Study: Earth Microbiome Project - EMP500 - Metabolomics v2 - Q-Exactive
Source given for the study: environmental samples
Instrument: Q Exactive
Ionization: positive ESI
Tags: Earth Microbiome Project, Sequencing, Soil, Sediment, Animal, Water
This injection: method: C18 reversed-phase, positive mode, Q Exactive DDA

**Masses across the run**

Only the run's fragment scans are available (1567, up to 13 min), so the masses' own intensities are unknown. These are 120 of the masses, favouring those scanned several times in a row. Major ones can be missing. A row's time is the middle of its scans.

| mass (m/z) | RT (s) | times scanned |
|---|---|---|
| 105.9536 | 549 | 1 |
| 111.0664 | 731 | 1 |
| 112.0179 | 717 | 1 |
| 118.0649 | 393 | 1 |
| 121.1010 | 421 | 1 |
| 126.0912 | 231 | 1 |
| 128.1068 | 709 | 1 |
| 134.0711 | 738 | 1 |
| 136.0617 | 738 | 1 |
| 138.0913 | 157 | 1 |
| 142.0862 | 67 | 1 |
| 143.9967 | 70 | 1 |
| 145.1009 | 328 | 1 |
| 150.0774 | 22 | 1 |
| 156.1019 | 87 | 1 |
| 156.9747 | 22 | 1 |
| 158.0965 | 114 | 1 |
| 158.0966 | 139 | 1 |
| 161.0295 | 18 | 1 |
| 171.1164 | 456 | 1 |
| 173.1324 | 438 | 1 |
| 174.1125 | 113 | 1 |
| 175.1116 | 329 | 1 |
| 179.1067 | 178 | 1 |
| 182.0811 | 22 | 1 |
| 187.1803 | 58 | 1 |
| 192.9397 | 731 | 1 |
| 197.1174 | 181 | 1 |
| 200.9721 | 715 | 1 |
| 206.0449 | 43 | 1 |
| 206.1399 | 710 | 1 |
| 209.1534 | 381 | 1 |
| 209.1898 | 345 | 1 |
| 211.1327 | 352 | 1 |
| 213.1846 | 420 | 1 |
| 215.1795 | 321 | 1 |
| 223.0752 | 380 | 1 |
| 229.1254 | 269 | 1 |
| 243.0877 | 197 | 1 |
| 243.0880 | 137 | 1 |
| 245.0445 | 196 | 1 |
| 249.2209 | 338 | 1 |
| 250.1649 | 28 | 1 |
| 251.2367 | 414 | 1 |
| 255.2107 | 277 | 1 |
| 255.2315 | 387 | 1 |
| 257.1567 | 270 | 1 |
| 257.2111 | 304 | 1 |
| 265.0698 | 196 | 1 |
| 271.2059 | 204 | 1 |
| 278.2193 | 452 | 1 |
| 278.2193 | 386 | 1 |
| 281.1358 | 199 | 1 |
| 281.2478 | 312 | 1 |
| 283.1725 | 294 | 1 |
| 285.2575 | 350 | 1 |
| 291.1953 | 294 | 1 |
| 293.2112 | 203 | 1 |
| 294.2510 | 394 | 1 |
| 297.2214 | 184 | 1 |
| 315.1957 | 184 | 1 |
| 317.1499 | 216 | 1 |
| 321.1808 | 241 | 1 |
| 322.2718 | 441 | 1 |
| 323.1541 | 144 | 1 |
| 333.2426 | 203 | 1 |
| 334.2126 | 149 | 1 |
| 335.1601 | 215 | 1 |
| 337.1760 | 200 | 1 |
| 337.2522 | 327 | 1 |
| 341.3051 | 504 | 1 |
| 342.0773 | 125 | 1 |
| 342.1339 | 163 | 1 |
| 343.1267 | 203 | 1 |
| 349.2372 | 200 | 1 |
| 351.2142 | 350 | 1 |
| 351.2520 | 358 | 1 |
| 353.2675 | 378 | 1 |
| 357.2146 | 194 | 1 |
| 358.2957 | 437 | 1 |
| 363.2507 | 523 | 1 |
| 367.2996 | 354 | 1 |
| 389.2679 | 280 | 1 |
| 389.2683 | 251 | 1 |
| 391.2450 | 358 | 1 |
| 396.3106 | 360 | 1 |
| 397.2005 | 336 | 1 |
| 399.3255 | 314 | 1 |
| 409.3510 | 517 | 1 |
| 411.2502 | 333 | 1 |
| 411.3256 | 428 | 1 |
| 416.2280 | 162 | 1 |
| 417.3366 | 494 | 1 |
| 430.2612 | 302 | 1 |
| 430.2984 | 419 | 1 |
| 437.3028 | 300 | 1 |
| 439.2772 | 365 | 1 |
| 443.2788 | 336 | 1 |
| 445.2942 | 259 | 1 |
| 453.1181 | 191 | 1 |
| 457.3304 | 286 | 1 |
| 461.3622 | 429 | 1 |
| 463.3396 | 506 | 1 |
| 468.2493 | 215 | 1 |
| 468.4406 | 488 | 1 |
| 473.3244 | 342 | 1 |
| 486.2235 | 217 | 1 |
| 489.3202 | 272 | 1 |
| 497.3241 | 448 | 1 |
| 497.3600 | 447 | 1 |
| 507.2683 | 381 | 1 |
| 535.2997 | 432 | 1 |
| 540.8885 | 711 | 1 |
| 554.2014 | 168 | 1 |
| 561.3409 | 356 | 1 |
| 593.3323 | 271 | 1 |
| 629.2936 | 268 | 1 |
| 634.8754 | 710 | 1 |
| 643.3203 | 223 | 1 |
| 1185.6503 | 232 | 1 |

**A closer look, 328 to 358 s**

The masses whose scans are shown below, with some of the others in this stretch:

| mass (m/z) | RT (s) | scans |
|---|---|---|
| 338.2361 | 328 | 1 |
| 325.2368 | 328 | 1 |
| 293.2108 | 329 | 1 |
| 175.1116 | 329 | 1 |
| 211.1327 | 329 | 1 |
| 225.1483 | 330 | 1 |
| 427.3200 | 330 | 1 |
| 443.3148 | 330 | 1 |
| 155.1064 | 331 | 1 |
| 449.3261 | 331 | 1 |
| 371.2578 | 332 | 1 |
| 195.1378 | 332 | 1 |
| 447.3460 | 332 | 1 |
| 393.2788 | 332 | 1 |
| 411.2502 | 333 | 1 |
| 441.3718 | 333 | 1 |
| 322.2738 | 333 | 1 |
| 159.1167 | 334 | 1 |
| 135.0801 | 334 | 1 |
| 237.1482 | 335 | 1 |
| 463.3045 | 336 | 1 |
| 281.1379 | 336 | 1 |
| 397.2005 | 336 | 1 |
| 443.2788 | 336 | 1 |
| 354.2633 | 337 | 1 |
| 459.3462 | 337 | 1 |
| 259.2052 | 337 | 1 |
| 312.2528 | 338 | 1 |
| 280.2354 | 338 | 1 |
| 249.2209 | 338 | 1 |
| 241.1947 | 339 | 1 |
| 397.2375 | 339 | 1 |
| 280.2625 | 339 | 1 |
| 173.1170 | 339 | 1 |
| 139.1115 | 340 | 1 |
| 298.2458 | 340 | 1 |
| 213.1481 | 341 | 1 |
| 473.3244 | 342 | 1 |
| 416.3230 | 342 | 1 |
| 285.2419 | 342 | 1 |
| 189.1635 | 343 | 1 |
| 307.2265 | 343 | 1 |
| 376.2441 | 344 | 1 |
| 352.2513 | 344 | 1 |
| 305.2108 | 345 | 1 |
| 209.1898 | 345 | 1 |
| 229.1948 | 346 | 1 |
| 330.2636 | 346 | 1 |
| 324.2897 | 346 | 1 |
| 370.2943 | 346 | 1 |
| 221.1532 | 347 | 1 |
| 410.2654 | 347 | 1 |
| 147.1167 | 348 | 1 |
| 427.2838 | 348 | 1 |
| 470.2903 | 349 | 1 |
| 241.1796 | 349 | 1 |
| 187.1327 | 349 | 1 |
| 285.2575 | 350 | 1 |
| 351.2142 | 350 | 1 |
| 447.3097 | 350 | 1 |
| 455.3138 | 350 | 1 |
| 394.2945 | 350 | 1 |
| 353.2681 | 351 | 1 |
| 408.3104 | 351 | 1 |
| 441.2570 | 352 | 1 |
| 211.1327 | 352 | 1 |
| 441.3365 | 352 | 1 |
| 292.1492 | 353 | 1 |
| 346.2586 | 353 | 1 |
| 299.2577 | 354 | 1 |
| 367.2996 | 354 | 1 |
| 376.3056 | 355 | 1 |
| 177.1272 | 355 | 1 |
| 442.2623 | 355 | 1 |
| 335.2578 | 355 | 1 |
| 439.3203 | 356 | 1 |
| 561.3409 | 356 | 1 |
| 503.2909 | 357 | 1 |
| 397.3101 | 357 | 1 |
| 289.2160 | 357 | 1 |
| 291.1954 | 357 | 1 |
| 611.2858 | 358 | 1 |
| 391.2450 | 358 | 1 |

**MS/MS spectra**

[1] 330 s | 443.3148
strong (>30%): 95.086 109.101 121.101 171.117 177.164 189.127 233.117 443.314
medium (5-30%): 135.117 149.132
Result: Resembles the [M+H-2H2O]+ spectrum of Obeticholic acid (CCC1C(O)C2C3CCC(C(C)CCC(=O)O)C3(C)CCC2C2(C)CCC(O)CC12, m/z 385.3101); the precursor differs by +C2H2O2. Ion formula C28H43O4+. The scaffold is a hypothesis.
Peak assignments:
95.086 = C7H11+
109.101 = C8H13+
149.132 = C11H17+
177.164 = C13H21+
233.117 = C14H17O3+
443.314 = C28H43O4+ (precursor)

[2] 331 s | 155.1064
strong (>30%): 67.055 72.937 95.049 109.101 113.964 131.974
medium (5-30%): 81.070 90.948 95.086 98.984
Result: Ion C9H15O2+, likely [M+H]+ of C9H14O2; structure open. Estimated probability 0.75.
Peak assignments:
67.055 = C5H7+
81.070 = C6H9+
95.049 = C6H7O+
95.086 = C7H11+
109.101 = C8H13+

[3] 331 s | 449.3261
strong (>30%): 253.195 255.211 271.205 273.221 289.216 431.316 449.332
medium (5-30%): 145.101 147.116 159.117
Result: Ion C27H45O5+, likely [M+H]+ of C27H44O5; structure open. Estimated probability 0.90.
Peak assignments:
145.101 = C11H13+
147.116 = C11H15+
159.117 = C12H15+
255.211 = C19H27+
271.205 = C19H27O+
273.221 = C19H29O+
289.216 = C19H29O2+
431.316 = C27H43O4+

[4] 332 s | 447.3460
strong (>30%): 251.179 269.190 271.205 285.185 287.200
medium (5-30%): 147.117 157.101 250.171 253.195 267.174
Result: Best ion formula, uncertain: C28H47O4+. Some main peaks are unassigned, so the spectrum may be mixed.

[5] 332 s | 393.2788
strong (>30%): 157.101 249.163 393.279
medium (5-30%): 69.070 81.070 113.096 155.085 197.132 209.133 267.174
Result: Composition C27H37O2+; not identified further. Estimated probability 0.99.
Peak assignments:
69.070 = C5H9+
81.070 = C6H9+
113.096 = C7H13O+
155.085 = C12H11+
157.101 = C12H13+
197.132 = C15H17+
209.133 = C16H17+
249.163 = C19H21+
267.174 = C19H23O+
393.279 = C27H37O2+ (precursor)

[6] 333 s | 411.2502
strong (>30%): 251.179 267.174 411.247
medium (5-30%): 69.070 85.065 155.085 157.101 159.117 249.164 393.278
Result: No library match. No confident formula. Fragments with one fitting formula: 159.117 C12H15+, 157.101 C12H13+, 155.085 C12H11+, 85.065 C5H9O+, 69.070 C5H9+.

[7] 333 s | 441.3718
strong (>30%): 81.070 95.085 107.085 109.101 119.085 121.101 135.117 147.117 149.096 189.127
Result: Ion C30H49O2+, likely [M+H]+ of C30H48O2; structure open. Estimated probability 0.81.
Ranked candidates for C30H48O2 [M+H]+:
allobetulone, CC1(C)CCC23CCC4(C)C(CCC5C6(C)CCC(=O)C(C)(C)C6CCC54C)C2C1OC3: 0.08
Canophyllal, CC1C(=O)CCC2C1(C)CCC1C2(C)CCC2(C)C3CC(C)(C)CCC3(C=O)CCC12C: 0.06
not listed: 0.86
Peak assignments:
81.070 = C6H9+
95.085 = C7H11+
107.085 = C8H11+
109.101 = C8H13+
119.085 = C9H11+
147.117 = C11H15+
149.096 = C10H13O+
189.127 = C13H17O+

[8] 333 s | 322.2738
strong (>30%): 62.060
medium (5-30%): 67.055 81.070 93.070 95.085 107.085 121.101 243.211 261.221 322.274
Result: Tentatively the lipid NAE 18:3 (C20H35NO2, [M+H]+). Estimated probability 0.98.
Peak assignments:
62.060 = C2H8NO+
67.055 = C5H7+
81.070 = C6H9+
93.070 = C7H9+
95.085 = C7H11+
107.085 = C8H11+
243.211 = C18H27+
261.221 = C18H29O+
322.274 = C20H36NO2+ (precursor)

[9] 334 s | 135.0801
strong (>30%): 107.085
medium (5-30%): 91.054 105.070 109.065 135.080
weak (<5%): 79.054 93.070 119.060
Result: Composition C9H11O+; not identified further. Estimated probability 1.00. Likely class: Benzene and substituted derivatives.
Peak assignments:
79.054 = C6H7+
91.054 = C7H7+
105.070 = C8H9+
107.085 = C8H11+
109.065 = C7H9O+
135.080 = C9H11O+ (precursor)

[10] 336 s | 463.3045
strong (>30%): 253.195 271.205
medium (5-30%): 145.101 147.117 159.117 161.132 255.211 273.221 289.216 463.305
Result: Ion C27H43O6+, likely [M+H]+ of C27H42O6; structure open. Estimated probability 0.83.
Peak assignments:
145.101 = C11H13+
147.117 = C11H15+
159.117 = C12H15+
161.132 = C12H17+
253.195 = C19H25+
255.211 = C19H27+
271.205 = C19H27O+
273.221 = C19H29O+
289.216 = C19H29O2+
463.305 = C27H43O6+ (precursor)

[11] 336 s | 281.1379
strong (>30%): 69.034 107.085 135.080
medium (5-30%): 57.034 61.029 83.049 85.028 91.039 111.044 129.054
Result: Composition C15H21O5+; not identified further. Estimated probability 1.00.
Ranked candidates for C15H22O6 [M+H-H2O]+:
Cc1ccc(C2OC(CO)C(O)C(C(O)CO)O2)cc1C: 0.27
Cc1ccc(C2OCC(O)C(C(O)C(O)CO)O2)cc1C: 0.09
Cc1ccc(C2OCC(O)C(C(O)C(O)CO)O2)c(C)c1: 0.07
not listed: 0.57
Peak assignments:
57.034 = C3H5O+
61.029 = C2H5O2+
69.034 = C4H5O+
83.049 = C5H7O+
85.028 = C4H5O2+
91.039 = C3H7O3+
107.085 = C8H11+
111.044 = C6H7O2+
129.054 = C6H9O3+
135.080 = C9H11O+

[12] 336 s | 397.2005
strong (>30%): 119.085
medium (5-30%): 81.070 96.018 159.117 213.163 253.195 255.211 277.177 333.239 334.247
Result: Composition C24H29O5+; not identified further. Estimated probability 0.94.
Peak assignments:
81.070 = C6H9+
119.085 = C9H11+
159.117 = C12H15+
213.163 = C16H21+
253.195 = C19H25+

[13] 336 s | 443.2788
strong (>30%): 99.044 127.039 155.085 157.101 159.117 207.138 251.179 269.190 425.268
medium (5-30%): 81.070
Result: Best ion formula, uncertain: C27H39O5+. Estimated probability 0.84.
Peak assignments:
81.070 = C6H9+
99.044 = C5H7O2+
127.039 = C6H7O3+
155.085 = C12H11+
157.101 = C12H13+
159.117 = C12H15+
207.138 = C13H19O2+
251.179 = C19H23+
269.190 = C19H25O+
425.268 = C27H37O4+

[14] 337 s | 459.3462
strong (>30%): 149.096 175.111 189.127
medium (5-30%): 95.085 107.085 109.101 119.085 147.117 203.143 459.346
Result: Best ion formula, uncertain: C29H47O4+. Estimated probability 0.74.
Peak assignments:
95.085 = C7H11+
107.085 = C8H11+
109.101 = C8H13+
119.085 = C9H11+
147.117 = C11H15+
149.096 = C10H13O+
175.111 = C12H15O+
189.127 = C13H17O+
203.143 = C14H19O+
459.346 = C29H47O4+ (precursor)

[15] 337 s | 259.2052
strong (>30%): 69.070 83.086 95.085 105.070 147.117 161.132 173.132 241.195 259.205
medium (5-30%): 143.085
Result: Composition C18H27O+; not identified further. Estimated probability 1.00. Likely class: Fatty Acyls.
Peak assignments:
69.070 = C5H9+
83.086 = C6H11+
95.085 = C7H11+
105.070 = C8H9+
143.085 = C11H11+
147.117 = C11H15+
161.132 = C12H17+
173.132 = C13H17+
241.195 = C18H25+
259.205 = C18H27O+ (precursor)

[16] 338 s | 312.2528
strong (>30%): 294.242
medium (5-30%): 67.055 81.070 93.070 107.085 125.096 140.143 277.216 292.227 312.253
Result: Composition C18H34NO3+; not identified further. Estimated probability 0.97.
Peak assignments:
67.055 = C5H7+
81.070 = C6H9+
93.070 = C7H9+
107.085 = C8H11+
125.096 = C8H13O+
140.143 = C9H18N+
277.216 = C18H29O2+
294.242 = C18H32NO2+
312.253 = C18H34NO3+ (precursor)

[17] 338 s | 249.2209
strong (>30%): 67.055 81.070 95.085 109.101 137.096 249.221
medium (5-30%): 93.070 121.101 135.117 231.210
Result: Composition C17H29O+; not identified further. Estimated probability 1.00.
Peak assignments:
67.055 = C5H7+
81.070 = C6H9+
93.070 = C7H9+
95.085 = C7H11+
109.101 = C8H13+
137.096 = C9H13O+
231.210 = C17H27+
249.221 = C17H29O+ (precursor)

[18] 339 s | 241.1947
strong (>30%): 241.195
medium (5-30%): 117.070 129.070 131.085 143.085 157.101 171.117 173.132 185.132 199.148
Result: Composition C18H25+; not identified further. Estimated probability 0.99.
Peak assignments:
117.070 = C9H9+
129.070 = C10H9+
131.085 = C10H11+
143.085 = C11H11+
157.101 = C12H13+
171.117 = C13H15+
173.132 = C13H17+
185.132 = C14H17+
199.148 = C15H19+
241.195 = C18H25+ (precursor)

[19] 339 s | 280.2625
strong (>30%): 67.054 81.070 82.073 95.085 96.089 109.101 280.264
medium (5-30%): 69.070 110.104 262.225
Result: Composition C18H34NO+; not identified further. Estimated probability 0.95.
Peak assignments:
67.054 = C5H7+
69.070 = C5H9+
81.070 = C6H9+
95.085 = C7H11+
109.101 = C8H13+
280.264 = C18H34NO+ (precursor)

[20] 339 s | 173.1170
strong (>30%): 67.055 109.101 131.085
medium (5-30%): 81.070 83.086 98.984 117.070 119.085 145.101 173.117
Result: Ion C9H17O3+, likely [M+H]+ of C9H16O3; structure open. Estimated probability 0.96.
Peak assignments:
67.055 = C5H7+
81.070 = C6H9+
83.086 = C6H11+
109.101 = C8H13+
119.085 = C9H11+
173.117 = C9H17O3+ (precursor)

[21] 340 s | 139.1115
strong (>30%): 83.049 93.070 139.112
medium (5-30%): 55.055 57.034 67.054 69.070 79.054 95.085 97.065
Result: Composition C9H15O+; not identified further. Estimated probability 1.00.
Peak assignments:
55.055 = C4H7+
57.034 = C3H5O+
67.054 = C5H7+
69.070 = C5H9+
79.054 = C6H7+
83.049 = C5H7O+
93.070 = C7H9+
95.085 = C7H11+
97.065 = C6H9O+
139.112 = C9H15O+ (precursor)

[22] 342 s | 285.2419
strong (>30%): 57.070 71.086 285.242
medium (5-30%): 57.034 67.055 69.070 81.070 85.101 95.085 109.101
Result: Composition C17H33O3+; not identified further. Estimated probability 1.00. Likely class: Glycerolipids.
Peak assignments:
57.034 = C3H5O+
57.070 = C4H9+
67.055 = C5H7+
69.070 = C5H9+
71.086 = C5H11+
81.070 = C6H9+
85.101 = C6H13+
95.085 = C7H11+
109.101 = C8H13+
285.242 = C17H33O3+ (precursor)

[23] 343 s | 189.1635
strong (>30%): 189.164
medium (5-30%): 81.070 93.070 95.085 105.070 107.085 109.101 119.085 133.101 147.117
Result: Composition C14H21+; not identified further. Estimated probability 1.00.
Peak assignments:
81.070 = C6H9+
93.070 = C7H9+
95.085 = C7H11+
105.070 = C8H9+
107.085 = C8H11+
109.101 = C8H13+
119.085 = C9H11+
133.101 = C10H13+
147.117 = C11H15+
189.164 = C14H21+ (precursor)

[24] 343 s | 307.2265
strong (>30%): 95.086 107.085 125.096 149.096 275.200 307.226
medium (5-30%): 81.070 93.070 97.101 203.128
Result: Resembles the [M+H-2H2O]+ spectrum of FA 18:2;O3 (m/z 293.2111); the precursor differs by +CH2. Ion formula C19H31O3+. The formula is firmer than the structure.
Peak assignments:
81.070 = C6H9+
93.070 = C7H9+
95.086 = C7H11+
97.101 = C7H13+
107.085 = C8H11+
125.096 = C8H13O+
149.096 = C10H13O+
275.200 = C18H27O2+
307.226 = C19H31O3+ (precursor)

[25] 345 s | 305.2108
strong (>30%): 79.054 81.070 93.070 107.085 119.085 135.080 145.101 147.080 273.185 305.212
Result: Composition C19H29O3+; not identified further. Estimated probability 1.00.
Peak assignments:
79.054 = C6H7+
81.070 = C6H9+
93.070 = C7H9+
107.085 = C8H11+
119.085 = C9H11+
135.080 = C9H11O+
145.101 = C11H13+
147.080 = C10H11O+
273.185 = C18H25O2+
305.212 = C19H29O3+ (precursor)

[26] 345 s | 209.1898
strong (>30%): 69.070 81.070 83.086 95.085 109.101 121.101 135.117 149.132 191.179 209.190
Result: Composition C14H25O+; not identified further. Estimated probability 1.00.
Peak assignments:
69.070 = C5H9+
81.070 = C6H9+
83.086 = C6H11+
95.085 = C7H11+
109.101 = C8H13+
149.132 = C11H17+
191.179 = C14H23+
209.190 = C14H25O+ (precursor)

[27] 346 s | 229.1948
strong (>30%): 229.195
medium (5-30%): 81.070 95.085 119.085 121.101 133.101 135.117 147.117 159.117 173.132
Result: Composition C17H25+; not identified further. Estimated probability 0.99.
Peak assignments:
81.070 = C6H9+
95.085 = C7H11+
119.085 = C9H11+
133.101 = C10H13+
147.117 = C11H15+
159.117 = C12H15+
173.132 = C13H17+
229.195 = C17H25+ (precursor)

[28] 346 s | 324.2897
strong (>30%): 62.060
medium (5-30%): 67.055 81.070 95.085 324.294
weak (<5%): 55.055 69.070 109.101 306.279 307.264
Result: Lipid NAE 18:2 (C20H37NO2, [M+H]+); chains and positions are not fixed. Estimated probability 0.99.
Peak assignments:
62.060 = C2H8NO+
67.055 = C5H7+
81.070 = C6H9+
95.085 = C7H11+
109.101 = C8H13+

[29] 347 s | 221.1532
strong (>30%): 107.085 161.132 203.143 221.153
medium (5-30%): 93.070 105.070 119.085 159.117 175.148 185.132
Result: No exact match. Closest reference: Walleminone, C=C1CC(O)C(O)C(C)C(=O)CC2C1CC2(C)C ([M+H-H2O]+ 235.1693), shifted by -14.0157 (-CH2). That gives C14H21O2+. Treat the relationship as a lead only.
Peak assignments:
93.070 = C7H9+
105.070 = C8H9+
107.085 = C8H11+
119.085 = C9H11+
159.117 = C12H15+
161.132 = C12H17+
175.148 = C13H19+
185.132 = C14H17+
203.143 = C14H19O+
221.153 = C14H21O2+ (precursor)

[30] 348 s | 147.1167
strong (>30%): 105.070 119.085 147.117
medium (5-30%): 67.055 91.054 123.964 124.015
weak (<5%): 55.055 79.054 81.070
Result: Composition C11H15+; not identified further. Estimated probability 1.00.
Peak assignments:
55.055 = C4H7+
67.055 = C5H7+
79.054 = C6H7+
81.070 = C6H9+
91.054 = C7H7+
105.070 = C8H9+
119.085 = C9H11+
147.117 = C11H15+ (precursor)

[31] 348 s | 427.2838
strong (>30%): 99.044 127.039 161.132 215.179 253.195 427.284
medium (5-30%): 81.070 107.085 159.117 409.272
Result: Composition C27H39O4+; not identified further. Estimated probability 0.98. Likely class: Steroids and steroid derivatives.
Peak assignments:
81.070 = C6H9+
99.044 = C5H7O2+
107.085 = C8H11+
127.039 = C6H7O3+
159.117 = C12H15+
161.132 = C12H17+
215.179 = C16H23+
253.195 = C19H25+
427.284 = C27H39O4+ (precursor)

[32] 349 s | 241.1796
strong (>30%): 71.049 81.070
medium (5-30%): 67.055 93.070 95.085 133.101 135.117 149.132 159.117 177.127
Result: Ion C14H25O3+, likely [M+H]+ of C14H24O3; structure open. Estimated probability 0.87.
Ranked candidates for C14H24O3 [M+H]+:
methyl 12-methoxydodeca-9,11-dienoate, COC=CC=CCCCCCCCC(=O)OC: 0.21
not listed: 0.79
Peak assignments:
67.055 = C5H7+
71.049 = C4H7O+
81.070 = C6H9+
93.070 = C7H9+
95.085 = C7H11+
149.132 = C11H17+
159.117 = C12H15+
177.127 = C12H17O+

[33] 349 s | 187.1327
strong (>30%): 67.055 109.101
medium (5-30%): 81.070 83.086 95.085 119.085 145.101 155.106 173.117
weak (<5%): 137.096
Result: Ion C10H19O3+, likely [M+H]+ of C10H18O3; structure open. Estimated probability 0.99.
Ranked candidates for C10H18O3 [M+H]+:
Methyl 9-oxononanoate, COC(=O)CCCCCCCC=O: 0.22
not listed: 0.78
Peak assignments:
67.055 = C5H7+
81.070 = C6H9+
83.086 = C6H11+
95.085 = C7H11+
109.101 = C8H13+
119.085 = C9H11+
137.096 = C9H13O+
155.106 = C9H15O2+
173.117 = C9H17O3+

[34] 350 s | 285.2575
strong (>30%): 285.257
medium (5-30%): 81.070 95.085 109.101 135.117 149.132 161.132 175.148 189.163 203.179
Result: Composition C21H33+; not identified further. Estimated probability 1.00. Likely class: Steroids and steroid derivatives.
Ranked candidates:
pregnanediol, CC(O)C1CCC2C3CCC4CC(O)CCC4(C)C3CCC12C as [M+H-2H2O]+: 0.46
5alpha-pregnene-3beta-ol, C=CC1CCC2C3CCC4CC(O)CCC4(C)C3CCC12C as [M+H-H2O]+: 0.04
not listed: 0.50
Peak assignments:
81.070 = C6H9+
95.085 = C7H11+
109.101 = C8H13+
149.132 = C11H17+
161.132 = C12H17+
175.148 = C13H19+
189.163 = C14H21+
203.179 = C15H23+
285.257 = C21H33+ (precursor)

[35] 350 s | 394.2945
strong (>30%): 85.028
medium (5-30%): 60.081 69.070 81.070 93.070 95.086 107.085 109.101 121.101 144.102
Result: Composition C23H40NO4+; not identified further. Estimated probability 1.00.
Peak assignments:
60.081 = C3H10N+
69.070 = C5H9+
81.070 = C6H9+
85.028 = C4H5O2+
93.070 = C7H9+
95.086 = C7H11+
107.085 = C8H11+
109.101 = C8H13+
144.102 = C7H14NO2+

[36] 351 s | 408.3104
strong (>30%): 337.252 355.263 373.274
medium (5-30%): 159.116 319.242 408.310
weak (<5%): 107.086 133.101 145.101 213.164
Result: Composition C24H42NO4+; not identified further. Estimated probability 1.00. Likely class: Steroids and steroid derivatives.
Peak assignments:
107.086 = C8H11+
159.116 = C12H15+
213.164 = C16H21+
319.242 = C24H31+
337.252 = C24H33O+
355.263 = C24H35O2+
373.274 = C24H37O3+
408.310 = C24H42NO4+ (precursor)

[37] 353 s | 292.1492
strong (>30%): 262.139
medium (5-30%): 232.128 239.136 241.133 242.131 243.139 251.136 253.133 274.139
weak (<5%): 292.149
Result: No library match. Formula candidates: C13H27NO2PS+, score 0.76. The first would be C13H26NO2PS as [M+H]+. Precursor loses H2O to 274.139, CH2O to 262.139, C2H4O2 to 232.128.

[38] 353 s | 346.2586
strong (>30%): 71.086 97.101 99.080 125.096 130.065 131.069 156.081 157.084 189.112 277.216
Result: Composition C18H36NO5+; not identified further. Estimated probability 0.91.
Peak assignments:
71.086 = C5H11+
97.101 = C7H13+
99.080 = C6H11O+
125.096 = C8H13O+
156.081 = C11H10N+
189.112 = C9H17O4+

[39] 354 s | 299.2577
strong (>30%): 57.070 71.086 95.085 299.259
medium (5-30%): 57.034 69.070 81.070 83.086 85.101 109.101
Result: Composition C18H35O3+; not identified further. Estimated probability 1.00. Likely class: Glycerolipids.
Peak assignments:
57.034 = C3H5O+
57.070 = C4H9+
69.070 = C5H9+
71.086 = C5H11+
81.070 = C6H9+
83.086 = C6H11+
85.101 = C6H13+
95.085 = C7H11+
109.101 = C8H13+
299.259 = C18H35O3+ (precursor)

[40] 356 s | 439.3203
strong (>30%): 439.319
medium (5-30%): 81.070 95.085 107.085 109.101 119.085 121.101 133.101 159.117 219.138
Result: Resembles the [M+H-H2O]+ spectrum of 3-O-acetyl-11-hydroxy-beta-boswellic acid (CC(=O)OC1CCC2(C)C(CCC3(C)C2C(O)C=C2C4C(C)C(C)CCC4(C)CCC23C)C1(C)C(=O)O, m/z 497.3625); the precursor differs by -C3H6O. Ion formula C29H43O3+. The formula is firmer than the structure.
Peak assignments:
81.070 = C6H9+
95.085 = C7H11+
107.085 = C8H11+
109.101 = C8H13+
119.085 = C9H11+
133.101 = C10H13+
159.117 = C12H15+
219.138 = C14H19O2+
439.319 = C29H43O3+ (precursor)

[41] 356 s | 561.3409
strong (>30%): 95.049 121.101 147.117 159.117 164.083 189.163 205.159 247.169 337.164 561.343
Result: Composition C32H49O8+; not identified further. Estimated probability 1.00.
Ranked candidates:
Cochlioquinol iii, CCC(C)C(O)C(C)C1=C(CC(C)=O)C(=O)C2=C(OC3(C)CCC4OC(C(C)(C)O)CCC4(C)C3C2O)C1(O)OC as [M+H-H2O]+: 0.08
CC(=O)OC1CC2C3(C)CCC(OC(=O)CC(=O)O)C(C)(C)C3CCC2(C)C2(C)CCC(C3(C)CCC(=O)O3)C12 as [M+H]+: 0.03
not listed: 0.89
Peak assignments:
95.049 = C6H7O+
147.117 = C11H15+
159.117 = C12H15+
164.083 = C10H12O2+•
189.163 = C14H21+
205.159 = C14H21O+
247.169 = C16H23O2+
337.164 = C18H25O6+
561.343 = C32H49O8+ (precursor)

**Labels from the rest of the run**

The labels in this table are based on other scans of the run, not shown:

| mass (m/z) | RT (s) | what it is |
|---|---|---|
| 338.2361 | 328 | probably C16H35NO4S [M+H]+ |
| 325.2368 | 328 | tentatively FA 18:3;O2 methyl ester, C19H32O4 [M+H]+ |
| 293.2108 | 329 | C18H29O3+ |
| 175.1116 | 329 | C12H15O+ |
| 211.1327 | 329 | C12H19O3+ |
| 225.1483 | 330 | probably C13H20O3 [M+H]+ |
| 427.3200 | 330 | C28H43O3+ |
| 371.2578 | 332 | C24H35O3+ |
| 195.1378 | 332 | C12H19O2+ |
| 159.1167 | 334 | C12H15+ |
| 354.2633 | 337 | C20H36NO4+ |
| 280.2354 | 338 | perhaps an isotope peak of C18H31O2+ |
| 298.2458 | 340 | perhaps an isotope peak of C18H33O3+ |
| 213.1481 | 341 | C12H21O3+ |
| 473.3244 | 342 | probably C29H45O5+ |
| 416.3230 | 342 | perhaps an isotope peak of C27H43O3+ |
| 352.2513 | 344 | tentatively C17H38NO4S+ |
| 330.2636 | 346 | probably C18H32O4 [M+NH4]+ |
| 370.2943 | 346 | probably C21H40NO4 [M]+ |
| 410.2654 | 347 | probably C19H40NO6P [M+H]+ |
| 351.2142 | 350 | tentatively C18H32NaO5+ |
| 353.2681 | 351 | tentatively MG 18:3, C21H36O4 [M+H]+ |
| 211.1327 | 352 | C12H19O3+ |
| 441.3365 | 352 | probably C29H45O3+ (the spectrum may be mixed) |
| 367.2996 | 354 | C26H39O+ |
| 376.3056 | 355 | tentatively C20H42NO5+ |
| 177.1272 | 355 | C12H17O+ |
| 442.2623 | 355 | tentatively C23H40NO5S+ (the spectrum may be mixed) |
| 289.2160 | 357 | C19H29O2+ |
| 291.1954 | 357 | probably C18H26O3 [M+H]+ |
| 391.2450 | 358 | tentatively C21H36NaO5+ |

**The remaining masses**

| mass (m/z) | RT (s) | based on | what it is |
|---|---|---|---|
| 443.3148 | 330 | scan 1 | C28H43O4+ |
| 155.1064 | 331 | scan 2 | probably C9H14O2 [M+H]+ |
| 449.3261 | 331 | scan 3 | probably C27H44O5 [M+H]+ |
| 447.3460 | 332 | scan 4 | tentatively C28H47O4+ (the spectrum may be mixed) |
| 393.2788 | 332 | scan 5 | C27H37O2+ |
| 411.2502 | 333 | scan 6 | unknown |
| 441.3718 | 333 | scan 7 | probably C30H48O2 [M+H]+ |
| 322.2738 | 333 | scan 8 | tentatively NAE 18:3, C20H35NO2 [M+H]+ |
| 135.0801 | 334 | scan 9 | C9H11O+ |
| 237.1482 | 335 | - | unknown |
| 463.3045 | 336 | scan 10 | probably C27H42O6 [M+H]+ |
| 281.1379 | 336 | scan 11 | C15H21O5+ |
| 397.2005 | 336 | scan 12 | C24H29O5+ |
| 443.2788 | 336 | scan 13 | tentatively C27H39O5+ |
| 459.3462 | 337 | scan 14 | tentatively C29H47O4+ |
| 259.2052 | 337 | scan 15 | C18H27O+ |
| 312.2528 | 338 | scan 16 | C18H34NO3+ |
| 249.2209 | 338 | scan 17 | C17H29O+ |
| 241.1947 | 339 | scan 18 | C18H25+ |
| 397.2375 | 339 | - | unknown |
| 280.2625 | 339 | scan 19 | C18H34NO+ |
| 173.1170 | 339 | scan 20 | probably C9H16O3 [M+H]+ |
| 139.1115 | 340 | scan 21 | C9H15O+ |
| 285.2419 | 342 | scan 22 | C17H33O3+ |
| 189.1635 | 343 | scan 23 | C14H21+ |
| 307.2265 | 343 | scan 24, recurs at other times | C19H31O3+ (perhaps background, or a peak's tail) |
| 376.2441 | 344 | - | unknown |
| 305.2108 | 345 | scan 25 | C19H29O3+ |
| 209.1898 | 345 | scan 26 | C14H25O+ |
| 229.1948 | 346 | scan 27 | C17H25+ |
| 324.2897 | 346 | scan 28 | NAE 18:2, C20H37NO2 [M+H]+ |
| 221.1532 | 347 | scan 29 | C14H21O2+ |
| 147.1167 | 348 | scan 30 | C11H15+ |
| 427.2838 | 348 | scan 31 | C27H39O4+ |
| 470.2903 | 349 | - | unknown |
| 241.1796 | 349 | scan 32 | probably C14H24O3 [M+H]+ |
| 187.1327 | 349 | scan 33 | probably C10H18O3 [M+H]+ |
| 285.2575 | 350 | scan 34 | C21H33+ |
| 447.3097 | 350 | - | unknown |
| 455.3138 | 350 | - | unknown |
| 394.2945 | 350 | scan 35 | C23H40NO4+ |
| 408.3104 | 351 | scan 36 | C24H42NO4+ |
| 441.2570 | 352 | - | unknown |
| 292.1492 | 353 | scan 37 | unknown |
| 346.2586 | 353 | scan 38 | C18H36NO5+ |
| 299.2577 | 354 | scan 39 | C18H35O3+ |
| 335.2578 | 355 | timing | probably [M+H-H2O]+ of the molecule that gives 353.2681 (tentatively MG 18:3) |
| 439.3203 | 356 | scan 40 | C29H43O3+ |
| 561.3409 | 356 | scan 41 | C32H49O8+ |
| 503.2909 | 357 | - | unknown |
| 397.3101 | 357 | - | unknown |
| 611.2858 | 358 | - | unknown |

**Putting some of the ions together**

- At 351 s, 2 masses probably come from one molecule, tentatively MG 18:3 (C21H36O4): 353.2681 [M+H]+ and 335.2578 [M+H-H2O]+.